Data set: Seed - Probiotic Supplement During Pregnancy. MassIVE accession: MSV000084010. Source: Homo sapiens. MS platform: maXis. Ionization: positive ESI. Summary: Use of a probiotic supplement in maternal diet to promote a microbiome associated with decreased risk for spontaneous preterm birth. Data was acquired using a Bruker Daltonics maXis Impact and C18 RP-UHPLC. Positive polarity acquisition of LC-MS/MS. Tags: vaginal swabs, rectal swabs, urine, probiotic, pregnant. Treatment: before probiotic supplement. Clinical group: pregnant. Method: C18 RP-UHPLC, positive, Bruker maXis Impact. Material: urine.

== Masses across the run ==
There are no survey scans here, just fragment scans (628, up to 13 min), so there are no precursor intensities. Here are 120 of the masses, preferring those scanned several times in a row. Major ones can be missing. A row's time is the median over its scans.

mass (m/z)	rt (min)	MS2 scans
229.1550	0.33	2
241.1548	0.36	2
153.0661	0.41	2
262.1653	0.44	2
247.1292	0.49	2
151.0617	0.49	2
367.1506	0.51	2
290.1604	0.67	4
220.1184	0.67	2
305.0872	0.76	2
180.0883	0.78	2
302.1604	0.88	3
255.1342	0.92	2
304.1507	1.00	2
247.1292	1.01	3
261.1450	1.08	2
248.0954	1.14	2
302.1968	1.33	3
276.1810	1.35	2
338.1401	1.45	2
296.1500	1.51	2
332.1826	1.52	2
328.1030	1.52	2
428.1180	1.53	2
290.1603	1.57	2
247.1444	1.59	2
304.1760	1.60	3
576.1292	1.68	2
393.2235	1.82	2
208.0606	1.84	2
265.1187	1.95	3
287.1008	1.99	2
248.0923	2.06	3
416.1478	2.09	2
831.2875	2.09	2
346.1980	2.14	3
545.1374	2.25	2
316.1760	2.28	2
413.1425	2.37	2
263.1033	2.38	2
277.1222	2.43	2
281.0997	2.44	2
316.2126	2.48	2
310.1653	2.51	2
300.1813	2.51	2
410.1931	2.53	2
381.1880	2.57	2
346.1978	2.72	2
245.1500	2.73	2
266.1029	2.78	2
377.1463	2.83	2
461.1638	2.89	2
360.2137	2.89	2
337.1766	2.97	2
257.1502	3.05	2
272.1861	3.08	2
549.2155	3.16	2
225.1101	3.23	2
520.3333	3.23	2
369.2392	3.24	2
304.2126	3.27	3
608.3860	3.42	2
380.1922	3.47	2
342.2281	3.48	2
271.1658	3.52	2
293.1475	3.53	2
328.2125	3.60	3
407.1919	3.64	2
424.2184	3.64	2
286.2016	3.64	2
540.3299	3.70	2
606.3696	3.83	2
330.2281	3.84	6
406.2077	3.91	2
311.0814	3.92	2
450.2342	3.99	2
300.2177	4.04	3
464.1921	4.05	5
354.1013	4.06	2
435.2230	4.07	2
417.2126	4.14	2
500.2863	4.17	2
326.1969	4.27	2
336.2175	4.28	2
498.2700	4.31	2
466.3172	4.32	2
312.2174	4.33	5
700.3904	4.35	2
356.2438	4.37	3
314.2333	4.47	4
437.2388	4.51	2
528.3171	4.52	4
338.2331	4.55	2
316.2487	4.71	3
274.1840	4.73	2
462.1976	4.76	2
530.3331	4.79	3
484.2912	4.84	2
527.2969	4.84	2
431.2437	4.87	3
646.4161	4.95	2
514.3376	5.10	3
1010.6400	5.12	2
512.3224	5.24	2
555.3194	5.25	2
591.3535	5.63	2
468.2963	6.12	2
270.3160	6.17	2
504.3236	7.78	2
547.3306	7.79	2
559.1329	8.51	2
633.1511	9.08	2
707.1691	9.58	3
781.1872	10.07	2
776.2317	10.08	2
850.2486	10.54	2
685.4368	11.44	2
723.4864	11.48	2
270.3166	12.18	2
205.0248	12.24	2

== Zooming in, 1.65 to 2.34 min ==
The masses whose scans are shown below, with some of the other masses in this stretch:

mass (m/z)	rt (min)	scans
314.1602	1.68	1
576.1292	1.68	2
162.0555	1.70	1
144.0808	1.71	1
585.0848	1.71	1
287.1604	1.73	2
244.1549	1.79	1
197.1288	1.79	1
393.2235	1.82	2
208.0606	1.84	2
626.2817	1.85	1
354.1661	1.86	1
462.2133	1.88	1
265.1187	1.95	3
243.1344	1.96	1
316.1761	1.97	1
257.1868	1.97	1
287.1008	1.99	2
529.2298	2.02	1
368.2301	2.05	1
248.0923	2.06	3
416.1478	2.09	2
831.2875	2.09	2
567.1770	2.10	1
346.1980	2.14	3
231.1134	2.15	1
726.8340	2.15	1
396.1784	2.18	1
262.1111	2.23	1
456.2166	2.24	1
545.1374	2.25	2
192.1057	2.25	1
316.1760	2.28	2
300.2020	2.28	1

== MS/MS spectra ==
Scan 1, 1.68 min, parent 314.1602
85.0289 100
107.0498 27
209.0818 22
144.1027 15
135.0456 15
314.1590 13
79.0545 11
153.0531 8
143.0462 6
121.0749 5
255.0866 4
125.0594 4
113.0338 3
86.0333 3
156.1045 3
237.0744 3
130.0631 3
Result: Likely formula C15H23NO6 ([M+H]+, ion C15H24NO6+).
Peak assignments: m/z 79.0545 C6H7+; m/z 85.0289 C4H5O2+; m/z 107.0498 C7H7O+; m/z 144.1027 C7H14NO2+; m/z 209.0818 C11H13O4+; m/z 255.0866 C12H15O6+ loss of C3H9N; m/z 314.1590 C15H24NO6+ (precursor)

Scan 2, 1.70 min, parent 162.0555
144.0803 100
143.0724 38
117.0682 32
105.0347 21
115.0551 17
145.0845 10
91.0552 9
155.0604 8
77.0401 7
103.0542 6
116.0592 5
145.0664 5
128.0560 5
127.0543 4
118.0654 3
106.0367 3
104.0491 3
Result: Ion formula C9H8NO2+; adduct and structure open. A better scan would help confirm this. Much of the strong signal is not assigned to this ion.

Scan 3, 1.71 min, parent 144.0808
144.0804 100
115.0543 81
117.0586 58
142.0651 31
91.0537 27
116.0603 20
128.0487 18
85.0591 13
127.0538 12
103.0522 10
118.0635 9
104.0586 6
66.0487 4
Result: Ion formula C10H10N+; adduct and structure open.

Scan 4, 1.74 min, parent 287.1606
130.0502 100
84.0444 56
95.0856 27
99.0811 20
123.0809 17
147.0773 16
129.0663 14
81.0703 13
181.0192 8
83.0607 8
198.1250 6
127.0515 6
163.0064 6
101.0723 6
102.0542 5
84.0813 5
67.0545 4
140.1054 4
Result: Likely formula C13H22N2O5 ([M+H]+, ion C13H23N2O5+). Likely class: Carboxylic acids and derivatives.
Peak assignments: m/z 67.0545 C5H7+; m/z 81.0703 C6H9+; m/z 83.0607 C4H7N2+; m/z 84.0444 C4H6NO+; m/z 84.0813 C5H10N+; m/z 95.0856 C7H11+; m/z 99.0811 C6H11O+; m/z 102.0542 C4H8NO2+; m/z 123.0809 C8H11O+; m/z 129.0663 C5H9N2O2+; m/z 130.0502 C5H8NO3+; m/z 147.0773 C5H11N2O3+

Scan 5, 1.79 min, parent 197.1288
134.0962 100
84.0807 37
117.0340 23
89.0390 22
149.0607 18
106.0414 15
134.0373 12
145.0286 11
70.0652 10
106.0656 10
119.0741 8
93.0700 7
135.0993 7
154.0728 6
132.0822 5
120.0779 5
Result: Best ion formula, uncertain: C10H17N2O2+.
Possible structures for C10H16N2O2 [M+H]+ (probability): Amyclenomycin, NC1C=CC(CCC(N)C(=O)O)C=C1 (8%); alpha-Amino-1H-pyrrole-1-hexanoic acid, NC(CCCCn1cccc1)C(=O)O (4%); none of these (88%)
Peak assignments: m/z 70.0652 C4H8N+; m/z 84.0807 C5H10N+; m/z 89.0390 C7H5+; m/z 93.0700 C7H9+; m/z 106.0414 C7H6O+•; m/z 106.0656 C7H8N+ loss of C3H9NO2; m/z 134.0962 C9H12N+ loss of CH5NO2

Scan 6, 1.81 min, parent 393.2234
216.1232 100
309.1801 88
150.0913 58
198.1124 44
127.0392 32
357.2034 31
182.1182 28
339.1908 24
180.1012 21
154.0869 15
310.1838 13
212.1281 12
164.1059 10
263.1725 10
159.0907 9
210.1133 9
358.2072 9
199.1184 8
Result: Likely formula C17H32N2O8 ([M+H]+, ion C17H33N2O8+). Likely class: Carboxylic acids and derivatives.
Peak assignments: m/z 127.0392 C6H7O3+; m/z 150.0913 C9H12NO+; m/z 154.0869 C8H12NO2+; m/z 182.1182 C10H16NO2+; m/z 198.1124 C10H16NO3+; m/z 210.1133 C11H16NO3+; m/z 212.1281 C11H18NO3+; m/z 216.1232 C10H18NO4+; m/z 357.2034 C17H29N2O6+ loss of 2 H2O

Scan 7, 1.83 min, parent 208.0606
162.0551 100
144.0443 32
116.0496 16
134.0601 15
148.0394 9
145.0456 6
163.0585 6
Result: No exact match. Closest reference: (2-oxo-2,3-dihydro-1H-indol-3-yl)acetic acid, O=C(O)CC1C(=O)Nc2ccccc21 ([M+H]+ 192.0655), shifted by +15.9949 (+O). So [M+H]+ of C10H9NO4. Probably an extra oxygen (hydroxylated or oxidized form); the site is not known. The formula is firmer than the structure.
Peak assignments: m/z 134.0601 C8H8NO+ loss of C2H2O3; m/z 144.0443 C9H6NO+ loss of CH2O2 + H2O; m/z 148.0394 C8H6NO2+ loss of C2H4O2; m/z 162.0551 C9H8NO2+ loss of CH2O2

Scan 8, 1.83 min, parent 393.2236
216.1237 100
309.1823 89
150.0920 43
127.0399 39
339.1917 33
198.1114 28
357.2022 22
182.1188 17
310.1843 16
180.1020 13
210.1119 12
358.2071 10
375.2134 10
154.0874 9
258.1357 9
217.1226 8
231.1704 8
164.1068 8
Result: Likely formula C17H32N2O8 ([M+H]+, ion C17H33N2O8+). Likely class: Carboxylic acids and derivatives.
Peak assignments: m/z 127.0399 C6H7O3+; m/z 150.0920 C9H12NO+; m/z 154.0874 C8H12NO2+; m/z 164.1068 C10H14NO+; m/z 180.1020 C10H14NO2+; m/z 182.1188 C10H16NO2+; m/z 210.1119 C11H16NO3+; m/z 216.1237 C10H18NO4+; m/z 217.1226 C14H17O2+; m/z 231.1704 C11H23N2O3+; m/z 309.1823 C16H25N2O4+; m/z 339.1917 C17H27N2O5+ loss of 3 H2O; m/z 357.2022 C17H29N2O6+ loss of 2 H2O; m/z 375.2134 C17H31N2O7+ loss of H2O

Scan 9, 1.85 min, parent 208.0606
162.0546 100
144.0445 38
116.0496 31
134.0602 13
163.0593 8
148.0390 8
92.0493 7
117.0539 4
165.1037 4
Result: Likely formula C10H9NO4 ([M+H]+, ion C10H10NO4+). Likely class: Indoles and derivatives.
Possible structures for C10H9NO4 [M+H]+ (probability): 2-(7-hydroxy-2-oxo-1,3-dihydroindol-3-yl)acetic acid, O=C(O)CC1C(=O)Nc2c(O)cccc21 (14%); 2-(6-hydroxy-2-oxo-1,3-dihydroindol-3-yl)acetic acid, O=C(O)CC1C(=O)Nc2cc(O)ccc21 (5%); 2-(5-hydroxy-2-oxo-1,3-dihydroindol-3-yl)acetic acid, O=C(O)CC1C(=O)Nc2ccc(O)cc21 (in silico) (3%); none of these (78%)
Peak assignments: m/z 92.0493 C6H6N+; m/z 116.0496 C8H6N+ loss of C2H4O4; m/z 134.0602 C8H8NO+ loss of C2H2O3; m/z 144.0445 C9H6NO+ loss of CH2O2 + H2O; m/z 148.0390 C8H6NO2+ loss of C2H4O2; m/z 162.0546 C9H8NO2+ loss of CH2O2

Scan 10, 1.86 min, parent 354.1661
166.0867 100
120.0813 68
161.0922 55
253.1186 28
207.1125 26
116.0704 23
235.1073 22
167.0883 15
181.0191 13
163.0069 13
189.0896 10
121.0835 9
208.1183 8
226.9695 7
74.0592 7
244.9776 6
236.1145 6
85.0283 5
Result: Likely formula C16H23N3O6 ([M+H]+, ion C16H24N3O6+). Likely class: Polypeptides.
Possible structures for C16H23N3O6 [M+H]+ (probability): Thr-Ser-Phe, CC(O)C(N)C(=O)NC(CO)C(=O)NC(Cc1ccccc1)C(=O)O (51%); none of these (49%)
Peak assignments: m/z 74.0592 C3H8NO+; m/z 85.0283 C4H5O2+; m/z 116.0704 C5H10NO2+; m/z 120.0813 C8H10N+; m/z 161.0922 C6H13N2O3+; m/z 166.0867 C9H12NO2+; m/z 207.1125 C11H15N2O2+; m/z 235.1073 C12H15N2O3+; m/z 253.1186 C12H17N2O4+

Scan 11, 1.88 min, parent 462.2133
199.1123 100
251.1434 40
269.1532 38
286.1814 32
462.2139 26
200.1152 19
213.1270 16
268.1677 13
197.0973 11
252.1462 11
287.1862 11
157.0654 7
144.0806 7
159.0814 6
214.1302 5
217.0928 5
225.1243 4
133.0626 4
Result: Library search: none. No confident formula. Losses from the precursor: C6H8O6 to 286.1814. Low-mass fragments fit 144.0806 C10H10N+.

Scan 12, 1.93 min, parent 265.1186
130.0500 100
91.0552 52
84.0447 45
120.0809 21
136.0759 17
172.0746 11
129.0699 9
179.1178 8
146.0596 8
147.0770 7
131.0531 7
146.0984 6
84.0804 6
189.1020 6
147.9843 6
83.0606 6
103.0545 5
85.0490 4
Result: C13H16N2O4, seen as [M+H]+; assigned to Phenylacetylglutamine, NC(=O)CCC(NC(=O)Cc1ccccc1)C(=O)O.
Possible structures for C13H16N2O4 [M+H]+ (probability): Phenylacetylglutamine, NC(=O)CCC(NC(=O)Cc1ccccc1)C(=O)O (90%); none of these (10%)
Peak assignments: m/z 83.0606 C4H7N2+; m/z 84.0447 C4H6NO+; m/z 84.0804 C5H10N+; m/z 91.0552 C7H7+ benzyl/tropylium; m/z 103.0545 C8H7+; m/z 120.0809 C8H10N+; m/z 129.0699 C10H9+; m/z 130.0500 C5H8NO3+ (piece *C(CCC(N)=O)C(=O)O); m/z 136.0759 C8H10NO+ (piece *NC(=O)Cc1ccccc1); m/z 146.0596 C9H8NO+; m/z 147.0770 C5H11N2O3+ (piece *NC(CCC(N)=O)C(=O)O); m/z 179.1178 C10H15N2O+ loss of C3H2O3; m/z 189.1020 C11H13N2O+ loss of C2H4O3

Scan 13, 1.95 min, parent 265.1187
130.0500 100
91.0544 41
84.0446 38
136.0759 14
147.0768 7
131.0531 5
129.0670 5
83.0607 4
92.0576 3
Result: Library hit: Phenylacetylglutamine; C13H16N2O4; [M+H]+; NC(=O)CCC(NC(=O)Cc1ccccc1)C(=O)O.
Peak assignments: m/z 83.0607 C4H7N2+; m/z 84.0446 C4H6NO+; m/z 91.0544 C7H7+ benzyl/tropylium; m/z 129.0670 C5H9N2O2+; m/z 130.0500 C5H8NO3+ (piece *C(CCC(N)=O)C(=O)O); m/z 136.0759 C8H10NO+ (piece *NC(=O)Cc1ccccc1); m/z 147.0768 C5H11N2O3+ (piece *NC(CCC(N)=O)C(=O)O)

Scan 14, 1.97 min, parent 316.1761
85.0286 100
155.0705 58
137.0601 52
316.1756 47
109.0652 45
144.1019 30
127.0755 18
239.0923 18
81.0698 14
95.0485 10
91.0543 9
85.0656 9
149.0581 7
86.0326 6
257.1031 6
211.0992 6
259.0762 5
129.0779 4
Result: Level 3: CAR 8:2;O2 | C15H25NO6 | [M+H]+.
Peak assignments: m/z 81.0698 C6H9+; m/z 85.0286 C4H5O2+; m/z 85.0656 C5H9O+; m/z 91.0543 C7H7+; m/z 95.0485 C6H7O+; m/z 109.0652 C7H9O+; m/z 127.0755 C7H11O2+; m/z 137.0601 C8H9O2+; m/z 144.1019 C7H14NO2+; m/z 155.0705 C8H11O3+; m/z 239.0923 C12H15O5+; m/z 257.1031 C12H17O6+ loss of C3H9N; m/z 316.1756 C15H26NO6+ (precursor)

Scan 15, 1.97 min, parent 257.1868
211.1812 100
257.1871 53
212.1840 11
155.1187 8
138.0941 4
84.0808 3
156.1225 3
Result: Likely formula C13H24N2O3 ([M+H]+, ion C13H25N2O3+). Likely class: Carboxylic acids and derivatives.
Peak assignments: m/z 155.1187 C8H15N2O+; m/z 211.1812 C12H23N2O+ loss of CH2O2; m/z 257.1871 C13H25N2O3+ (precursor)

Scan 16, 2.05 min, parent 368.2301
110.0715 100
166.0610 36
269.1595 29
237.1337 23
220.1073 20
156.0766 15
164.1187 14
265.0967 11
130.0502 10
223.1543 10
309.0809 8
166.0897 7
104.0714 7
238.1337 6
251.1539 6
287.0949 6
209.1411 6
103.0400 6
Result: Tentatively CC(C)CC(NC(=O)C(Cc1cnc[nH]1)NC(=O)C(N)C(C)C)C(=O)O or a related isomer (C17H29N5O4, [M+H]+). Likely class: Polypeptides.
Peak assignments: m/z 103.0400 C4H7O3+; m/z 104.0714 C4H10NO2+; m/z 110.0715 C5H8N3+; m/z 130.0502 C5H8NO3+; m/z 156.0766 C6H10N3O2+; m/z 164.1187 C9H14N3+; m/z 166.0610 C7H8N3O2+; m/z 238.1337 C15H16N3+

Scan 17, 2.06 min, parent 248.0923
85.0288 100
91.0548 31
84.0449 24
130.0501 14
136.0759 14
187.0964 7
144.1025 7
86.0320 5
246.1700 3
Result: Likely formula C13H13NO4 ([M+H]+, ion C13H14NO4+).
Peak assignments: m/z 84.0449 C4H6NO+; m/z 85.0288 C4H5O2+; m/z 91.0548 C7H7+; m/z 130.0501 C5H8NO3+; m/z 136.0759 C8H10NO+

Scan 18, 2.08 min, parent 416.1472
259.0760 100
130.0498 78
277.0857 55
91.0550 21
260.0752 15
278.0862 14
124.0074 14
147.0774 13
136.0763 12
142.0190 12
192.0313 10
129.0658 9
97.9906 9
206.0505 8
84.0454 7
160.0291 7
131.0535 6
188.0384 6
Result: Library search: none. No confident formula. Low-mass fragments fit 136.0763 C8H10NO+, 130.0498 C5H8NO3+, 129.0658 C5H9N2O2+.

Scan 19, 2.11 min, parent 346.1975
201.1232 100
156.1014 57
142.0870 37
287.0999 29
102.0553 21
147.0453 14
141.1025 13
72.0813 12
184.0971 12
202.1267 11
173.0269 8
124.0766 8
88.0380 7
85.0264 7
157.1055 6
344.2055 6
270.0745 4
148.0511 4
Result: Likely formula C15H27N3O6 ([M+H]+, ion C15H28N3O6+). Likely class: Polypeptides.
Possible structures for C15H27N3O6 [M+H]+ (probability): COC(=O)CC(N)C(=O)NC(C(=O)NC(C(=O)O)C(C)C)C(C)C (in silico) (7%); Asp-Leu-Val, CC(C)CC(NC(=O)C(N)CC(=O)O)C(=O)NC(C(=O)O)C(C)C (3%); none of these (90%)
Peak assignments: m/z 72.0813 C4H10N+; m/z 102.0553 C4H8NO2+; m/z 124.0766 C7H10NO+; m/z 141.1025 C7H13N2O+; m/z 142.0870 C7H12NO2+; m/z 147.0453 C9H7O2+; m/z 156.1014 C8H14NO2+; m/z 184.0971 C9H14NO3+; m/z 201.1232 C9H17N2O3+

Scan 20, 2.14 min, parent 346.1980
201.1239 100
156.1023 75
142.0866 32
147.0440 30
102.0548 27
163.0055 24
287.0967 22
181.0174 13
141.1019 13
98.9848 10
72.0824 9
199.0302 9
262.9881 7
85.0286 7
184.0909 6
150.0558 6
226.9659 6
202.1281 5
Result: Likely formula C15H27N3O6 ([M+H]+, ion C15H28N3O6+). Likely class: Polypeptides.
Possible structures for C15H27N3O6 [M+H]+ (probability): COC(=O)CC(N)C(=O)NC(C(=O)NC(C(=O)O)C(C)C)C(C)C (in silico) (7%); Asp-Leu-Val, CC(C)CC(NC(=O)C(N)CC(=O)O)C(=O)NC(C(=O)O)C(C)C (3%); none of these (90%)
Peak assignments: m/z 85.0286 C4H5O2+; m/z 102.0548 C4H8NO2+; m/z 141.1019 C7H13N2O+; m/z 142.0866 C7H12NO2+; m/z 147.0440 C9H7O2+; m/z 150.0558 C8H8NO2+; m/z 156.1023 C8H14NO2+; m/z 201.1239 C9H17N2O3+

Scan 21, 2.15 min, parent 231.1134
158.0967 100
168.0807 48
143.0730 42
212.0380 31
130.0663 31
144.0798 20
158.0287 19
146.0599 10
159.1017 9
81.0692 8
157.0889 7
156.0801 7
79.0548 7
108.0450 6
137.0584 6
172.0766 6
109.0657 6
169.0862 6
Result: [M+H]+ of C13H14N2O2; best candidate, uncertain: Tetrahydroharman-3-carboxylic acid, CC1NC(C(=O)O)Cc2c1[nH]c1ccccc21. Likely class: Harmala alkaloids.
Possible structures for C13H14N2O2 [M+H]+ (probability): Tetrahydroharman-3-carboxylic acid, CC1NC(C(=O)O)Cc2c1[nH]c1ccccc21 (70%); CC1c2c([nH]c3ccccc23)CNC1C(=O)O (4%); none of these (26%)
Peak assignments: m/z 79.0548 C6H7+; m/z 81.0692 C6H9+; m/z 108.0450 C6H6NO+; m/z 109.0657 C7H9O+; m/z 130.0663 C9H8N+; m/z 143.0730 C10H9N+•; m/z 146.0599 C9H8NO+ loss of C4H7NO; m/z 156.0801 C11H10N+ loss of C2H5NO2; m/z 158.0967 C11H12N+ loss of C2H3NO2; m/z 168.0807 C12H10N+ loss of CH5NO2; m/z 172.0766 C11H10NO+ loss of C2H5NO

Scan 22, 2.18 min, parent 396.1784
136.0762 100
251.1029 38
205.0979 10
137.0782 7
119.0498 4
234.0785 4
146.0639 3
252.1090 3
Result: Tentatively Asp-Tyr-Val, CC(C)C(NC(=O)C(Cc1ccc(O)cc1)NC(=O)C(N)CC(=O)O)C(=O)O or a related isomer (C18H25N3O7, [M+H]+).
Peak assignments: m/z 119.0498 C8H7O+; m/z 136.0762 C8H10NO+; m/z 205.0979 C11H13N2O2+; m/z 251.1029 C12H15N2O4+

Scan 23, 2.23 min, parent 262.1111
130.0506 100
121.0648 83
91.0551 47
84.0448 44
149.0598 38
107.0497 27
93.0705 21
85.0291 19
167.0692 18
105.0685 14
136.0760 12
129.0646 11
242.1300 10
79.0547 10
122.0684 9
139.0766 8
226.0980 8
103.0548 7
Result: Best ion formula, uncertain: C11H20NO4S+. The call may need more than this one scan.
Peak assignments: m/z 79.0547 C6H7+; m/z 84.0448 C4H6NO+; m/z 85.0291 C4H5O2+; m/z 91.0551 C7H7+; m/z 93.0705 C7H9+; m/z 103.0548 C8H7+; m/z 107.0497 C7H7O+; m/z 121.0648 C8H9O+; m/z 130.0506 C5H8NO3+; m/z 136.0760 C8H10NO+; m/z 139.0766 C8H11O2+; m/z 149.0598 C9H9O2+

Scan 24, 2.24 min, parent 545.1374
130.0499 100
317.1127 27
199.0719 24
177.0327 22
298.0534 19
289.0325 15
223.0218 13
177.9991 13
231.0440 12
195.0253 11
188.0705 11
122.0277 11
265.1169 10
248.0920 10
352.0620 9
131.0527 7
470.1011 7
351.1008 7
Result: Likely formula C21H28N4O9S2 ([M+H]+, ion C21H29N4O9S2+). Likely class: Carboxylic acids and derivatives.
Possible structures for C21H28N4O9S2 [M+H]+ (probability): NC(CSSCC(NC(=O)CCC(NC(=O)Cc1ccccc1)C(=O)O)C(=O)NCC(=O)O)C(=O)O (in silico) (20%); none of these (80%)
Peak assignments: m/z 122.0277 C3H8NO2S+; m/z 130.0499 C5H8NO3+; m/z 177.0327 C5H9N2O3S+; m/z 188.0705 C11H10NO2+; m/z 199.0719 C8H11N2O4+; m/z 248.0920 C13H14NO4+

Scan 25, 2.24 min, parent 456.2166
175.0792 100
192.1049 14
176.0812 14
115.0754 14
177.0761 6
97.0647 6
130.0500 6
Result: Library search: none. No confident formula. Low-mass fragments fit 130.0500 C5H8NO3+, 115.0754 C6H11O2+, 97.0647 C6H9O+.

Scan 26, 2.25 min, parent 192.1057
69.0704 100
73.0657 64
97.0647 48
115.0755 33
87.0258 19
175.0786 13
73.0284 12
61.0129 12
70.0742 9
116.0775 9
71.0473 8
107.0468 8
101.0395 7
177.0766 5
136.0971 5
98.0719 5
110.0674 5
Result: Ion formula C8H18NO2S+; adduct and structure open.
Peak assignments: m/z 69.0704 C5H9+; m/z 73.0284 C3H5O2+; m/z 73.0657 C4H9O+; m/z 87.0258 C4H7S+; m/z 97.0647 C6H9O+; m/z 115.0755 C6H11O2+ loss of C2H7NS; m/z 175.0786 C8H15O2S+ loss of NH3

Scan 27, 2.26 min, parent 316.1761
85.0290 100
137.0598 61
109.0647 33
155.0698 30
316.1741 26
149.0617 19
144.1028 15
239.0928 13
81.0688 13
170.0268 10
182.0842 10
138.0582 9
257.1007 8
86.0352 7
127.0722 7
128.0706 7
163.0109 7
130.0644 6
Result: CAR 8:2;O2, C15H25NO6, [M+H]+; acylcarnitine by its class-specific fragments.
Peak assignments: m/z 85.0290 C4H5O2+; m/z 109.0647 C7H9O+; m/z 128.0706 C6H10NO2+; m/z 130.0644 C9H8N+; m/z 137.0598 C8H9O2+; m/z 144.1028 C7H14NO2+; m/z 155.0698 C8H11O3+; m/z 316.1741 C15H26NO6+ (precursor)

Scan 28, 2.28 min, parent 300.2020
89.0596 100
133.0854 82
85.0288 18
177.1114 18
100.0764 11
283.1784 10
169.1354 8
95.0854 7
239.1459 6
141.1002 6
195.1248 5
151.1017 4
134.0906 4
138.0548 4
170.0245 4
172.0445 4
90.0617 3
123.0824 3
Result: Likely Hexaethylene glycol, OCCOCCOCCOCCOCCOCCO (C12H26O7, [M+NH4]+). Likely class: Organooxygen compounds.
Possible structures for C12H26O7 [M+NH4]+ (probability): Hexaethylene glycol, OCCOCCOCCOCCOCCOCCO (87%); none of these (13%)
Peak assignments: m/z 85.0288 C4H5O2+; m/z 89.0596 C4H9O2+ (piece *CCOCCO); m/z 95.0854 C7H11+; m/z 133.0854 C6H13O3+ (piece *CCOCCOCCO)

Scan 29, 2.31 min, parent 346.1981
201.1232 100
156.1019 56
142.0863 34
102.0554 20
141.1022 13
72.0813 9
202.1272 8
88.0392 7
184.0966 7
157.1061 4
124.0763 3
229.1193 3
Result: Likely formula C15H27N3O6 ([M+H]+, ion C15H28N3O6+).
Possible structures for C15H27N3O6 [M+H]+ (probability): COC(=O)CC(N)C(=O)NC(C(=O)NC(C(=O)O)C(C)C)C(C)C (in silico) (7%); Asp-Leu-Val, CC(C)CC(NC(=O)C(N)CC(=O)O)C(=O)NC(C(=O)O)C(C)C (3%); none of these (90%)
Peak assignments: m/z 72.0813 C4H10N+; m/z 88.0392 C3H6NO2+; m/z 102.0554 C4H8NO2+; m/z 141.1022 C7H13N2O+; m/z 142.0863 C7H12NO2+; m/z 156.1019 C8H14NO2+; m/z 184.0966 C9H14NO3+; m/z 201.1232 C9H17N2O3+

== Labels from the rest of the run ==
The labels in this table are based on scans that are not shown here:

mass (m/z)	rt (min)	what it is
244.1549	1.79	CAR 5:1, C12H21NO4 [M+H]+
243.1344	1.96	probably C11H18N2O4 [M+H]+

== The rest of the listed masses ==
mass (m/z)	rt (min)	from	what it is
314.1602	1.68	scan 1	probably C15H23NO6 [M+H]+
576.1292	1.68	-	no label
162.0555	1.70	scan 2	probably C9H8NO2+ (the spectrum may be mixed)
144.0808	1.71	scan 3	probably C10H10N+
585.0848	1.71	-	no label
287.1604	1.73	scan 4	probably C13H22N2O5 [M+H]+
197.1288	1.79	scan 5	tentatively C10H17N2O2+
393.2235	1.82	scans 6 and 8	probably C17H32N2O8 [M+H]+
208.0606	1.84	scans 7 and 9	probably C10H9NO4 [M+H]+
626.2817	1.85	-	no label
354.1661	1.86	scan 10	probably C16H23N3O6 [M+H]+
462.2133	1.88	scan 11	no label
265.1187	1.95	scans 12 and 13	Phenylacetylglutamine, C13H16N2O4 [M+H]+
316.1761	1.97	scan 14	CAR 8:2;O2, C15H25NO6 [M+H]+
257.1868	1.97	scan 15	probably C13H24N2O3 [M+H]+
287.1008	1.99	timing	probably [M+Na]+ of the molecule that gives 265.1187 (Phenylacetylglutamine)
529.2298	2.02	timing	probably [2M+H]+ of the molecule that gives 265.1187 (Phenylacetylglutamine)
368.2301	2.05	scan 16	tentatively CC(C)CC(NC(=O)C(Cc1cnc[nH]1)NC(=O)C(N)C(C)C)C(=O)O or an isomer, C17H29N5O4 [M+H]+
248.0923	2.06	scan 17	probably C13H13NO4 [M+H]+
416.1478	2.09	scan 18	no label
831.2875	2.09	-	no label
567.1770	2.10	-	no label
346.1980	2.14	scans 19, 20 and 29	probably C15H27N3O6 [M+H]+
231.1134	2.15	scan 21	tentatively Tetrahydroharman-3-carboxylic acid, C13H14N2O2 [M+H]+
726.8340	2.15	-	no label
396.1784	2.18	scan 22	tentatively Asp-Tyr-Val or an isomer, C18H25N3O7 [M+H]+
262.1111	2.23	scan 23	tentatively C11H20NO4S+
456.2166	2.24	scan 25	no label
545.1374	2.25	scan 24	probably C21H28N4O9S2 [M+H]+
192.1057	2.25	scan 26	C8H18NO2S+
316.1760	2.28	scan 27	CAR 8:2;O2, C15H25NO6 [M+H]+
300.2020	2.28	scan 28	likely Hexaethylene glycol, C12H26O7 [M+NH4]+, usually a lab contaminant

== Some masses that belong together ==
- At 1.95 min, 3 masses probably come from one molecule, Phenylacetylglutamine (C13H16N2O4): 265.1187 [M+H]+, 287.1008 [M+Na]+ and 529.2298 [2M+H]+.